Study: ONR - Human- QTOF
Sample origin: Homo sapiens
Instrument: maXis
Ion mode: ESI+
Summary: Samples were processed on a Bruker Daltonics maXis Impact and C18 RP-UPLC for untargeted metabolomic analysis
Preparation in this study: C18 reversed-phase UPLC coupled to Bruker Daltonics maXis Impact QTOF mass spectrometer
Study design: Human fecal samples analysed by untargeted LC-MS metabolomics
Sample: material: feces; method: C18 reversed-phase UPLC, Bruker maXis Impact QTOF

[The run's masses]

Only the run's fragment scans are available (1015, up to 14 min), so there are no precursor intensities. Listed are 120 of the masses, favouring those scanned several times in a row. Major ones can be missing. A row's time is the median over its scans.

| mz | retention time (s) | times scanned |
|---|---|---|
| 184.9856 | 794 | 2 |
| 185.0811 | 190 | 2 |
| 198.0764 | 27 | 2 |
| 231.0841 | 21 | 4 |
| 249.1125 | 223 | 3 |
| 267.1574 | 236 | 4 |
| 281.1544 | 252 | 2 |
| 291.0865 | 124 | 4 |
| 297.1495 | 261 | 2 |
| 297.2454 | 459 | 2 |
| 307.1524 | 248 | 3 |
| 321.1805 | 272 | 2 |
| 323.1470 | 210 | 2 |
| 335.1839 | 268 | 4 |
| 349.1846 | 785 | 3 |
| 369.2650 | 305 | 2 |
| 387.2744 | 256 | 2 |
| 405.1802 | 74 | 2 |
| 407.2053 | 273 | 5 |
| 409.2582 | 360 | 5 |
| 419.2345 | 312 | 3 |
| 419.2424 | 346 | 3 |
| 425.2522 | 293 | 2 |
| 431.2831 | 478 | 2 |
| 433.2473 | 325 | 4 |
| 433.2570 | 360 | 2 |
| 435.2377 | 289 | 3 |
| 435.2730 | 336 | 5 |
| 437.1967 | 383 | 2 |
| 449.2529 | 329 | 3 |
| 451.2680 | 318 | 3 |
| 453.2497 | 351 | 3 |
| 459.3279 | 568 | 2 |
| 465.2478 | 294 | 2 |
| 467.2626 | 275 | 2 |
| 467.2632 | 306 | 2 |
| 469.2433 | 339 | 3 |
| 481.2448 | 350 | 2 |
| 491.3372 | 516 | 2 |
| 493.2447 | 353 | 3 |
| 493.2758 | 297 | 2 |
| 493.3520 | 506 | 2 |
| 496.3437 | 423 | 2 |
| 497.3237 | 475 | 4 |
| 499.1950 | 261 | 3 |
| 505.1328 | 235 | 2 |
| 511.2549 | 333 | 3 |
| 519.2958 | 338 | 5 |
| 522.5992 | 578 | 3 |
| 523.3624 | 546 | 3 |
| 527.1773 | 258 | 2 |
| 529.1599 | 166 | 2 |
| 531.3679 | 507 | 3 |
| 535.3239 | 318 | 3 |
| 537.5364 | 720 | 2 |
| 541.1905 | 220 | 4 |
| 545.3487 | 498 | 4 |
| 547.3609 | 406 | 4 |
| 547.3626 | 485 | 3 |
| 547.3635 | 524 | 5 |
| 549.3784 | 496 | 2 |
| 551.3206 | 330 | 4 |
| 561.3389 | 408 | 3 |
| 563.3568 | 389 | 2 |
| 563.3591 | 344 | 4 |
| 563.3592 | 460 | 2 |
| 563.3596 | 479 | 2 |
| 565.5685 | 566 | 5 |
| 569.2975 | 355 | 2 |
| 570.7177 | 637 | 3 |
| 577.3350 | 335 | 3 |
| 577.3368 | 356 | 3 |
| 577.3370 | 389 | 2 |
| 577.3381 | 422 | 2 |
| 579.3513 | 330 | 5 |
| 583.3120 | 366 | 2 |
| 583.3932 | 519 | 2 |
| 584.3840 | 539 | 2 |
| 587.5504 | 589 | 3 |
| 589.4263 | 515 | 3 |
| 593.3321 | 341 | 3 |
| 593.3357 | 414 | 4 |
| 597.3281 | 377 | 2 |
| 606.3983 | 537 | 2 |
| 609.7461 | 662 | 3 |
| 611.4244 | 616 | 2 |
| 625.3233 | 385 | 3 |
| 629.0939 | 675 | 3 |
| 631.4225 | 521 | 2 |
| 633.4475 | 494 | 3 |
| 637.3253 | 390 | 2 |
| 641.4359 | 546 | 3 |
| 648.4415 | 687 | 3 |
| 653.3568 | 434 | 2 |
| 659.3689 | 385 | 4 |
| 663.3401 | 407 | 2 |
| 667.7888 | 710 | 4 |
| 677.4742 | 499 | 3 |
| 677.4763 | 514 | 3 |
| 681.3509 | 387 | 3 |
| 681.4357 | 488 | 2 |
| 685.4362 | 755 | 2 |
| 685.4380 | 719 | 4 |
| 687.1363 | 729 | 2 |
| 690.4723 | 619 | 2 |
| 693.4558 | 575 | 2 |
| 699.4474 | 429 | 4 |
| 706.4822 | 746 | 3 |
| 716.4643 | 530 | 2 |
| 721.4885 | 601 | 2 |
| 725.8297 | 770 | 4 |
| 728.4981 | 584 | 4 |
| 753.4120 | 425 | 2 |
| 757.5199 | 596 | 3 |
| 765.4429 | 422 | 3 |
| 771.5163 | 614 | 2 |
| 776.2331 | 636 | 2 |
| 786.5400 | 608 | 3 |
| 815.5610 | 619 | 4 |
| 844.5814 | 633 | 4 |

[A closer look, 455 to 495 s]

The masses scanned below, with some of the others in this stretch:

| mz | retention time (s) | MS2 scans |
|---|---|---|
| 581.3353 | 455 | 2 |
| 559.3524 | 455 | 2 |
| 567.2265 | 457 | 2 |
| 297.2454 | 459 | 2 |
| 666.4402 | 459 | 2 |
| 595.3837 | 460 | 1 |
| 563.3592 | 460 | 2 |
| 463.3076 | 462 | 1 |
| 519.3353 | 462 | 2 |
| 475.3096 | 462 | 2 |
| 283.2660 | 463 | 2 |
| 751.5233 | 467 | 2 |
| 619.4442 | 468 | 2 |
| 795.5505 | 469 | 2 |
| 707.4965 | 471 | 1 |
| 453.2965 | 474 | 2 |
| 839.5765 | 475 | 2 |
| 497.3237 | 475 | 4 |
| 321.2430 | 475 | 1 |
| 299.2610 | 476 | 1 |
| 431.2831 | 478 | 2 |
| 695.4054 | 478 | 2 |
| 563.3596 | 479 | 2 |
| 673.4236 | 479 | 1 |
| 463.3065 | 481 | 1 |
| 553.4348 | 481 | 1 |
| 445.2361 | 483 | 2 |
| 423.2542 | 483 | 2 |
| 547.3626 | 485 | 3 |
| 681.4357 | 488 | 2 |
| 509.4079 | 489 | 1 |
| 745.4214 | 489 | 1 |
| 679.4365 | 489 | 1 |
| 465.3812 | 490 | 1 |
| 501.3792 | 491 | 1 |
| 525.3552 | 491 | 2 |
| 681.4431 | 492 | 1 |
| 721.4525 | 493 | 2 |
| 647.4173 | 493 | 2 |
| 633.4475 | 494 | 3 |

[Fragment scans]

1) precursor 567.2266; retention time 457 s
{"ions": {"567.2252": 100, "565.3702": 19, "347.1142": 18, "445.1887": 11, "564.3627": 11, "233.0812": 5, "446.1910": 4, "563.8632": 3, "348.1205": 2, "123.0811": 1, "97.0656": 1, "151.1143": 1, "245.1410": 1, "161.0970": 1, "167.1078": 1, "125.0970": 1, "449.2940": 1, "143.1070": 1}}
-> Likely formula C29H36O10 ([M+Na]+, ion C29H36NaO10+). This scan alone may not settle the call. (p = 0.74).
Peaks:
- 97.0656 = C6H9O+
- 123.0811 = C8H11O+
- 125.0970 = C8H13O+
- 143.1070 = C8H15O2+
- 161.0970 = C11H13O+
- 167.1078 = C10H15O2+
- 245.1410 = C12H21O5+
- 567.2252 = C29H36NaO10+ precursor

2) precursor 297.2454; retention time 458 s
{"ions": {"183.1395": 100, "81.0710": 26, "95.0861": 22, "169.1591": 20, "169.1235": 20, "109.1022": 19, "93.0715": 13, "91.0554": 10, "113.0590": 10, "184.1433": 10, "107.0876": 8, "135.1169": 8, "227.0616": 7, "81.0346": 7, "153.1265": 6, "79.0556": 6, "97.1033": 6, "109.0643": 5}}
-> Tentative composition C18H33O3+. (p = 0.90).
Peaks:
- 79.0556 = C6H7+
- 81.0346 = C5H5O+
- 81.0710 = C6H9+
- 91.0554 = C7H7+
- 93.0715 = C7H9+
- 95.0861 = C7H11+
- 97.1033 = C7H13+
- 107.0876 = C8H11+
- 109.0643 = C7H9O+
- 109.1022 = C8H13+
- 113.0590 = C6H9O2+
- 135.1169 = C10H15+
- 153.1265 = C10H17O+
- 169.1235 = C10H17O2+
- 169.1591 = C11H21O+
- 183.1395 = C11H19O2+

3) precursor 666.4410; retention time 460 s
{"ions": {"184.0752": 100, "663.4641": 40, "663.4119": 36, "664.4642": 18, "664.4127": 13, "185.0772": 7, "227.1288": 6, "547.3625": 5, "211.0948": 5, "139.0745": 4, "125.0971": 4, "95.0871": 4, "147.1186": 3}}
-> A weak lead: PC 25:1;O2, C33H64NO10P, [M+H]+.

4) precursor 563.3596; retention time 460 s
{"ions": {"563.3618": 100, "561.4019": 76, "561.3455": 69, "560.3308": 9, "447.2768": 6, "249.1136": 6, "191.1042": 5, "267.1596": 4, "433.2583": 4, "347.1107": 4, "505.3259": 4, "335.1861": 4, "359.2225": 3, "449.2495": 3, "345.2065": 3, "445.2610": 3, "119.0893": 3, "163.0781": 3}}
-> Tentative composition C30H52NaO8+. Much of the strong signal is not assigned to this ion.

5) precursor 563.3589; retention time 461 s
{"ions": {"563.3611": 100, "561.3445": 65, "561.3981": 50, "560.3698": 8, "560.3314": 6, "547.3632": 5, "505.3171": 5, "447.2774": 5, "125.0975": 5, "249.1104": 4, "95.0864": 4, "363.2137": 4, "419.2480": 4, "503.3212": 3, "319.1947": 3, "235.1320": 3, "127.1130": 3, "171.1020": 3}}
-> Tentative composition C30H52NaO8+.

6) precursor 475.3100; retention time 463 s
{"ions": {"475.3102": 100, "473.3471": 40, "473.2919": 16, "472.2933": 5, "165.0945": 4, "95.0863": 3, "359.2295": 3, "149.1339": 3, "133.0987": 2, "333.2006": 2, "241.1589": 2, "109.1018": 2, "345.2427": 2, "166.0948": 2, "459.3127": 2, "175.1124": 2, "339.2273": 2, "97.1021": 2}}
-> Low-mass fragments fit 149.1339 C11H17+, 97.1021 C7H13+.

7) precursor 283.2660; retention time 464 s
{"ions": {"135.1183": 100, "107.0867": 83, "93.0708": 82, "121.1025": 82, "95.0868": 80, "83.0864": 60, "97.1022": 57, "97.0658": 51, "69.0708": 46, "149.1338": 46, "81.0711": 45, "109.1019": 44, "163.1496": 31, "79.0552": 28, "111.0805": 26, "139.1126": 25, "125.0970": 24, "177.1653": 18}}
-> Likely formula C18H34O2 ([M+H]+, ion C18H35O2+). (p = 0.86). Likely class: Fatty Acyls.
Peaks:
- 69.0708 = C5H9+
- 79.0552 = C6H7+
- 81.0711 = C6H9+
- 83.0864 = C6H11+
- 93.0708 = C7H9+
- 95.0868 = C7H11+
- 97.0658 = C6H9O+
- 97.1022 = C7H13+
- 107.0867 = C8H11+
- 109.1019 = C8H13+
- 111.0805 = C7H11O+
- 121.1025 = C9H13+
- 125.0970 = C8H13O+
- 135.1183 = C10H15+
- 139.1126 = C9H15O+
- 149.1338 = C11H17+

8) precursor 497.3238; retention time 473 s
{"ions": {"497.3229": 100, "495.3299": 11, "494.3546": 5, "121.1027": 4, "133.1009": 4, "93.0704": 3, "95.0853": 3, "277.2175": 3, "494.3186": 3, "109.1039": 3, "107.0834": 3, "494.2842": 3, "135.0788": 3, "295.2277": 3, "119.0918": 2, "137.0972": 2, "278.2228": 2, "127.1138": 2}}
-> Low-mass fragments fit 121.1027 C9H13+.

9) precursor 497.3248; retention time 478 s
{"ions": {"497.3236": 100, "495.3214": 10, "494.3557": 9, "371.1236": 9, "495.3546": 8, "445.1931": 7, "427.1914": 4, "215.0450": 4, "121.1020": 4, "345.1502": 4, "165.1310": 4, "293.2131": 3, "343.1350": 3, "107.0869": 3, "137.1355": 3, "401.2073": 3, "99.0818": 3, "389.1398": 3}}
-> Low-mass fragments fit 107.0869 C8H11+.

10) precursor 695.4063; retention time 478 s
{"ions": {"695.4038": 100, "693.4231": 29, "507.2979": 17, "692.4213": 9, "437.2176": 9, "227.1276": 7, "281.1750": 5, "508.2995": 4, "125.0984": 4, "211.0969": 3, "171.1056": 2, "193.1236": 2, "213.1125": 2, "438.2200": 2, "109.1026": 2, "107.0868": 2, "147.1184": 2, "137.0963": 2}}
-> Low-mass fragments fit 125.0984 C8H13O+, 109.1026 C8H13+, 107.0868 C8H11+.

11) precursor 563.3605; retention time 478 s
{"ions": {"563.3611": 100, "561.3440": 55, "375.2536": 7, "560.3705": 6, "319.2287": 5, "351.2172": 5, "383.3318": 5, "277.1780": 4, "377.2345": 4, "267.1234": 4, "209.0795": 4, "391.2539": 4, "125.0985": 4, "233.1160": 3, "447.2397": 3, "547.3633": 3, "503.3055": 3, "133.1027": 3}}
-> Tentative composition C30H52NaO8+. This scan alone may not settle the call.

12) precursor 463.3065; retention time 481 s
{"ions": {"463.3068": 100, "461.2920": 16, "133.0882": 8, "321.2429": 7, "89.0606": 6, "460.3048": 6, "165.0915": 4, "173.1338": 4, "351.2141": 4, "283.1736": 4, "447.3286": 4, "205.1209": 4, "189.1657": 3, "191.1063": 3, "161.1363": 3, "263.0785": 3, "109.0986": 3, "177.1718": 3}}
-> Low-mass fragments fit 89.0606 C4H9O2+. Commonly read as 89.0606 (polyethylene glycol unit), though other structures fit.

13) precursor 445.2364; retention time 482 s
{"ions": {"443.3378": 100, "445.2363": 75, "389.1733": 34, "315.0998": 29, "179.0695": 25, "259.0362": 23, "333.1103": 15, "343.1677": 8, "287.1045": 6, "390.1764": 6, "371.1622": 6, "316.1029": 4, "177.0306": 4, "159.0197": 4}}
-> Tentative composition C20H39NaO7P+. This scan alone may not settle the call. (p = 0.88).
Peaks:
- 259.0362 = C8H13NaO6P+
- 287.1045 = C11H21NaO5P+
- 315.0998 = C12H21NaO6P+
- 333.1103 = C12H23NaO7P+
- 371.1622 = C16H29NaO6P+ (loss of C4H10O)
- 389.1733 = C16H31NaO7P+ (loss of C4H8)
- 445.2363 = C20H39NaO7P+ precursor

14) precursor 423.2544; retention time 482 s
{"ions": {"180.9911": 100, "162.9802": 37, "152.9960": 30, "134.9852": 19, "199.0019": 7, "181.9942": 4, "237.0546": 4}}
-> Tentatively dibutyl 2-dibutoxyphosphorylbutanedioate, CCCCOC(=O)CC(C(=O)OCCCC)P(=O)(OCCCC)OCCCC (C20H39O7P, [M+H]+). This scan alone may not settle the call. (p = 0.57).
Chance of each structure for C20H39O7P [M+H]+:
- dibutyl 2-dibutoxyphosphorylbutanedioate, CCCCOC(=O)CC(C(=O)OCCCC)P(=O)(OCCCC)OCCCC (0.57)
- not listed (0.43)
Peaks:
- 134.9852 = C3H4O4P+
- 152.9960 = C3H6O5P+
- 162.9802 = C4H4O5P+
- 180.9911 = C4H6O6P+

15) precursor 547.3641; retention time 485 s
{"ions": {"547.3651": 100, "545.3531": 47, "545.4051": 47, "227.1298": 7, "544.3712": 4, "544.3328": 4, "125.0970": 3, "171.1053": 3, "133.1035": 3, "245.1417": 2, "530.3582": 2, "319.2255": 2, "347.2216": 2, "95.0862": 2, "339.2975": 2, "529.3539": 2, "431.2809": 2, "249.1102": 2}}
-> Tentative composition C30H52NaO7+. This scan alone may not settle the call.

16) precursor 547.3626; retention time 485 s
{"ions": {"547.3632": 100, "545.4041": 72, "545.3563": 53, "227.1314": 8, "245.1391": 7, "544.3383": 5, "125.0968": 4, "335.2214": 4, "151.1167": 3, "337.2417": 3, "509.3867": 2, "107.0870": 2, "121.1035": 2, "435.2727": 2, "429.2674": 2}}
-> Tentative composition C30H52NaO7+. This scan alone may not settle the call.

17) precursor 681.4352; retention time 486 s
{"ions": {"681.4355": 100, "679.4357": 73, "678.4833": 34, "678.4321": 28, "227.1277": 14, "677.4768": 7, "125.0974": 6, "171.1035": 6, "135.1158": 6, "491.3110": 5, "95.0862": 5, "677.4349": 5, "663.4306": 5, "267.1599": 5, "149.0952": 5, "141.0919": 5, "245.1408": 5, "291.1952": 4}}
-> Tentative composition C39H62NaO8+. This scan alone may not settle the call.

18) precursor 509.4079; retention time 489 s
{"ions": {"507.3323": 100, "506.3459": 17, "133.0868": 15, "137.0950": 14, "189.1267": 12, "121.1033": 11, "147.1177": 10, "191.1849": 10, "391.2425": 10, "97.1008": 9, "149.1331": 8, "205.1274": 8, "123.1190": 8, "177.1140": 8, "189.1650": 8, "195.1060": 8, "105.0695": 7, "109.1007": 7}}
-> Low-mass fragments fit 123.1190 C9H15+, 121.1033 C9H13+, 97.1008 C7H13+.

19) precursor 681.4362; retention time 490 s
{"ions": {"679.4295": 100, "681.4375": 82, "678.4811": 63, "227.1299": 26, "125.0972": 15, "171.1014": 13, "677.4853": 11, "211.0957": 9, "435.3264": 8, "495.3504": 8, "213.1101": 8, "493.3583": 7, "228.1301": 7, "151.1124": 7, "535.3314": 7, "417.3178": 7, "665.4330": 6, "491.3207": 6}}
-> Tentative composition C39H62NaO8+. This scan alone may not settle the call.

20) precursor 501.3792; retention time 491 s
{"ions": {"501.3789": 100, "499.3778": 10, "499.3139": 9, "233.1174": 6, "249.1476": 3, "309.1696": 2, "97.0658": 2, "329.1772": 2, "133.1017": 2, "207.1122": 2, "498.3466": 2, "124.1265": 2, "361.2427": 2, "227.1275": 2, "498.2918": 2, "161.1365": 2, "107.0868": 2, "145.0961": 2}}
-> Low-mass fragments fit 145.0961 C6H13N2O2+, 107.0868 C8H11+.

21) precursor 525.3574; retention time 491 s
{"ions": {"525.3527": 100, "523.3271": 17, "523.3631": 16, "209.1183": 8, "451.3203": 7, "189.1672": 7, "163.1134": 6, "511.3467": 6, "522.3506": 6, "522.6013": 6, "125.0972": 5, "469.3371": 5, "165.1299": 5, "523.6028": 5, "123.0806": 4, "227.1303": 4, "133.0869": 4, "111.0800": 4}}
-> Low-mass fragments fit 165.1299 C11H17O+.

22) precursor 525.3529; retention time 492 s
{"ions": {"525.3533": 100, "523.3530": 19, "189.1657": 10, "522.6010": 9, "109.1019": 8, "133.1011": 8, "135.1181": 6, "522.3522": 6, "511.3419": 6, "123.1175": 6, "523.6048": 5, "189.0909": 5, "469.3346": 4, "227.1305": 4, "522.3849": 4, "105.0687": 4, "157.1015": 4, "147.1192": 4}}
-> Low-mass fragments fit 135.1181 C10H15+.

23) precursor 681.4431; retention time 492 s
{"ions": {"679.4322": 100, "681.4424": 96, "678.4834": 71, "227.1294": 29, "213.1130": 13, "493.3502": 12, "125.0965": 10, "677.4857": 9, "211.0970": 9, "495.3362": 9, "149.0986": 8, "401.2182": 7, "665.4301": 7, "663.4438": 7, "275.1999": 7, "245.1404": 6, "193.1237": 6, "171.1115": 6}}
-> Tentative composition C39H62NaO8+. This scan alone may not settle the call.

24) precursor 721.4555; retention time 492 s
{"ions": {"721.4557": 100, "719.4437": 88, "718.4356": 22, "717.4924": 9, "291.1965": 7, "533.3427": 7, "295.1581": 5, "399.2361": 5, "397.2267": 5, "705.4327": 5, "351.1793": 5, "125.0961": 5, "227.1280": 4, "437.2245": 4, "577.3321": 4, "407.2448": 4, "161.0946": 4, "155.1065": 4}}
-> Unassigned.

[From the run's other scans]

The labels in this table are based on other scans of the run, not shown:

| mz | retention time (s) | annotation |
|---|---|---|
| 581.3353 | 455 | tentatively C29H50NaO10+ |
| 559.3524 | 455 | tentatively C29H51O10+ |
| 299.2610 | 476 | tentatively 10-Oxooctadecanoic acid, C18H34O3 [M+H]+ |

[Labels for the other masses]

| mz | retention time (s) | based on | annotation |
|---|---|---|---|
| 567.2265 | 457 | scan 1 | probably C29H36O10 [M+Na]+ |
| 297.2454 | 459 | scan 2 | tentatively C18H33O3+ |
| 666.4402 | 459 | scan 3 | tentatively PC 25:1;O2, C33H64NO10P [M+H]+ |
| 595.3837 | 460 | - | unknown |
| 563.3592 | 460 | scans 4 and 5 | tentatively C30H52NaO8+ (the spectrum may be mixed) |
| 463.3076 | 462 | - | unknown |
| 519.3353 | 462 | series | probably a PEG-type polymer or detergent, in a series with steps of C2H4O |
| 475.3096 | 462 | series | probably a PEG-type polymer or detergent, in a series with steps of C2H4O |
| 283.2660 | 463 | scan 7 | probably C18H34O2 [M+H]+ |
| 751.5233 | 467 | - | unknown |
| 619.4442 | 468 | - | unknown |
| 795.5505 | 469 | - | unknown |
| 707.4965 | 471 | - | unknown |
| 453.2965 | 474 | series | probably a PEG-type polymer or detergent, in a series with steps of C2H4O |
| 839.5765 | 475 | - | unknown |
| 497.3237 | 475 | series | probably a PEG-type polymer or detergent, in a series with steps of C2H4O |
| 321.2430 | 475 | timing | probably [M+Na]+ of the molecule that gives 299.2610 (tentatively 10-Oxooctadecanoic acid) |
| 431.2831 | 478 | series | probably a PEG-type polymer or detergent, in a series with steps of C2H4O |
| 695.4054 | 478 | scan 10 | unknown |
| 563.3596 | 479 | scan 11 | tentatively C30H52NaO8+ |
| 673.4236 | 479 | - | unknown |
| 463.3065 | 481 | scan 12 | unknown |
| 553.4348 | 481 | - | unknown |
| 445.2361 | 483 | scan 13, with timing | probably [M+Na]+ of the molecule that gives 423.2542 (tentatively dibutyl 2-dibutoxyphosphorylbutanedioate), usually a lab contaminant |
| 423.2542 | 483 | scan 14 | tentatively dibutyl 2-dibutoxyphosphorylbutanedioate, C20H39O7P [M+H]+, usually a lab contaminant |
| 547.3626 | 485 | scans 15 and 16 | tentatively C30H52NaO7+ |
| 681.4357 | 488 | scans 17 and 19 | tentatively C39H62NaO8+ |
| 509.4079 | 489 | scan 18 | unknown |
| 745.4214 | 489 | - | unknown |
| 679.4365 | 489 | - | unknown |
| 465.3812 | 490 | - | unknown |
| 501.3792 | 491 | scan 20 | unknown |
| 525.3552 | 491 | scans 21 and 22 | unknown |
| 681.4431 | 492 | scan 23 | tentatively C39H62NaO8+ |
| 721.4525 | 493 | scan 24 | unknown |
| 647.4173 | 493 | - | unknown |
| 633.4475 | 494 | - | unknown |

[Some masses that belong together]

- At 476 s, 2 masses probably come from one molecule, tentatively 10-Oxooctadecanoic acid (C18H34O3): 299.2610 [M+H]+ and 321.2430 [M+Na]+.
- At 483 s, 2 masses probably come from one molecule, tentatively dibutyl 2-dibutoxyphosphorylbutanedioate (C20H39O7P), usually a lab contaminant: 423.2542 [M+H]+ and 445.2361 [M+Na]+.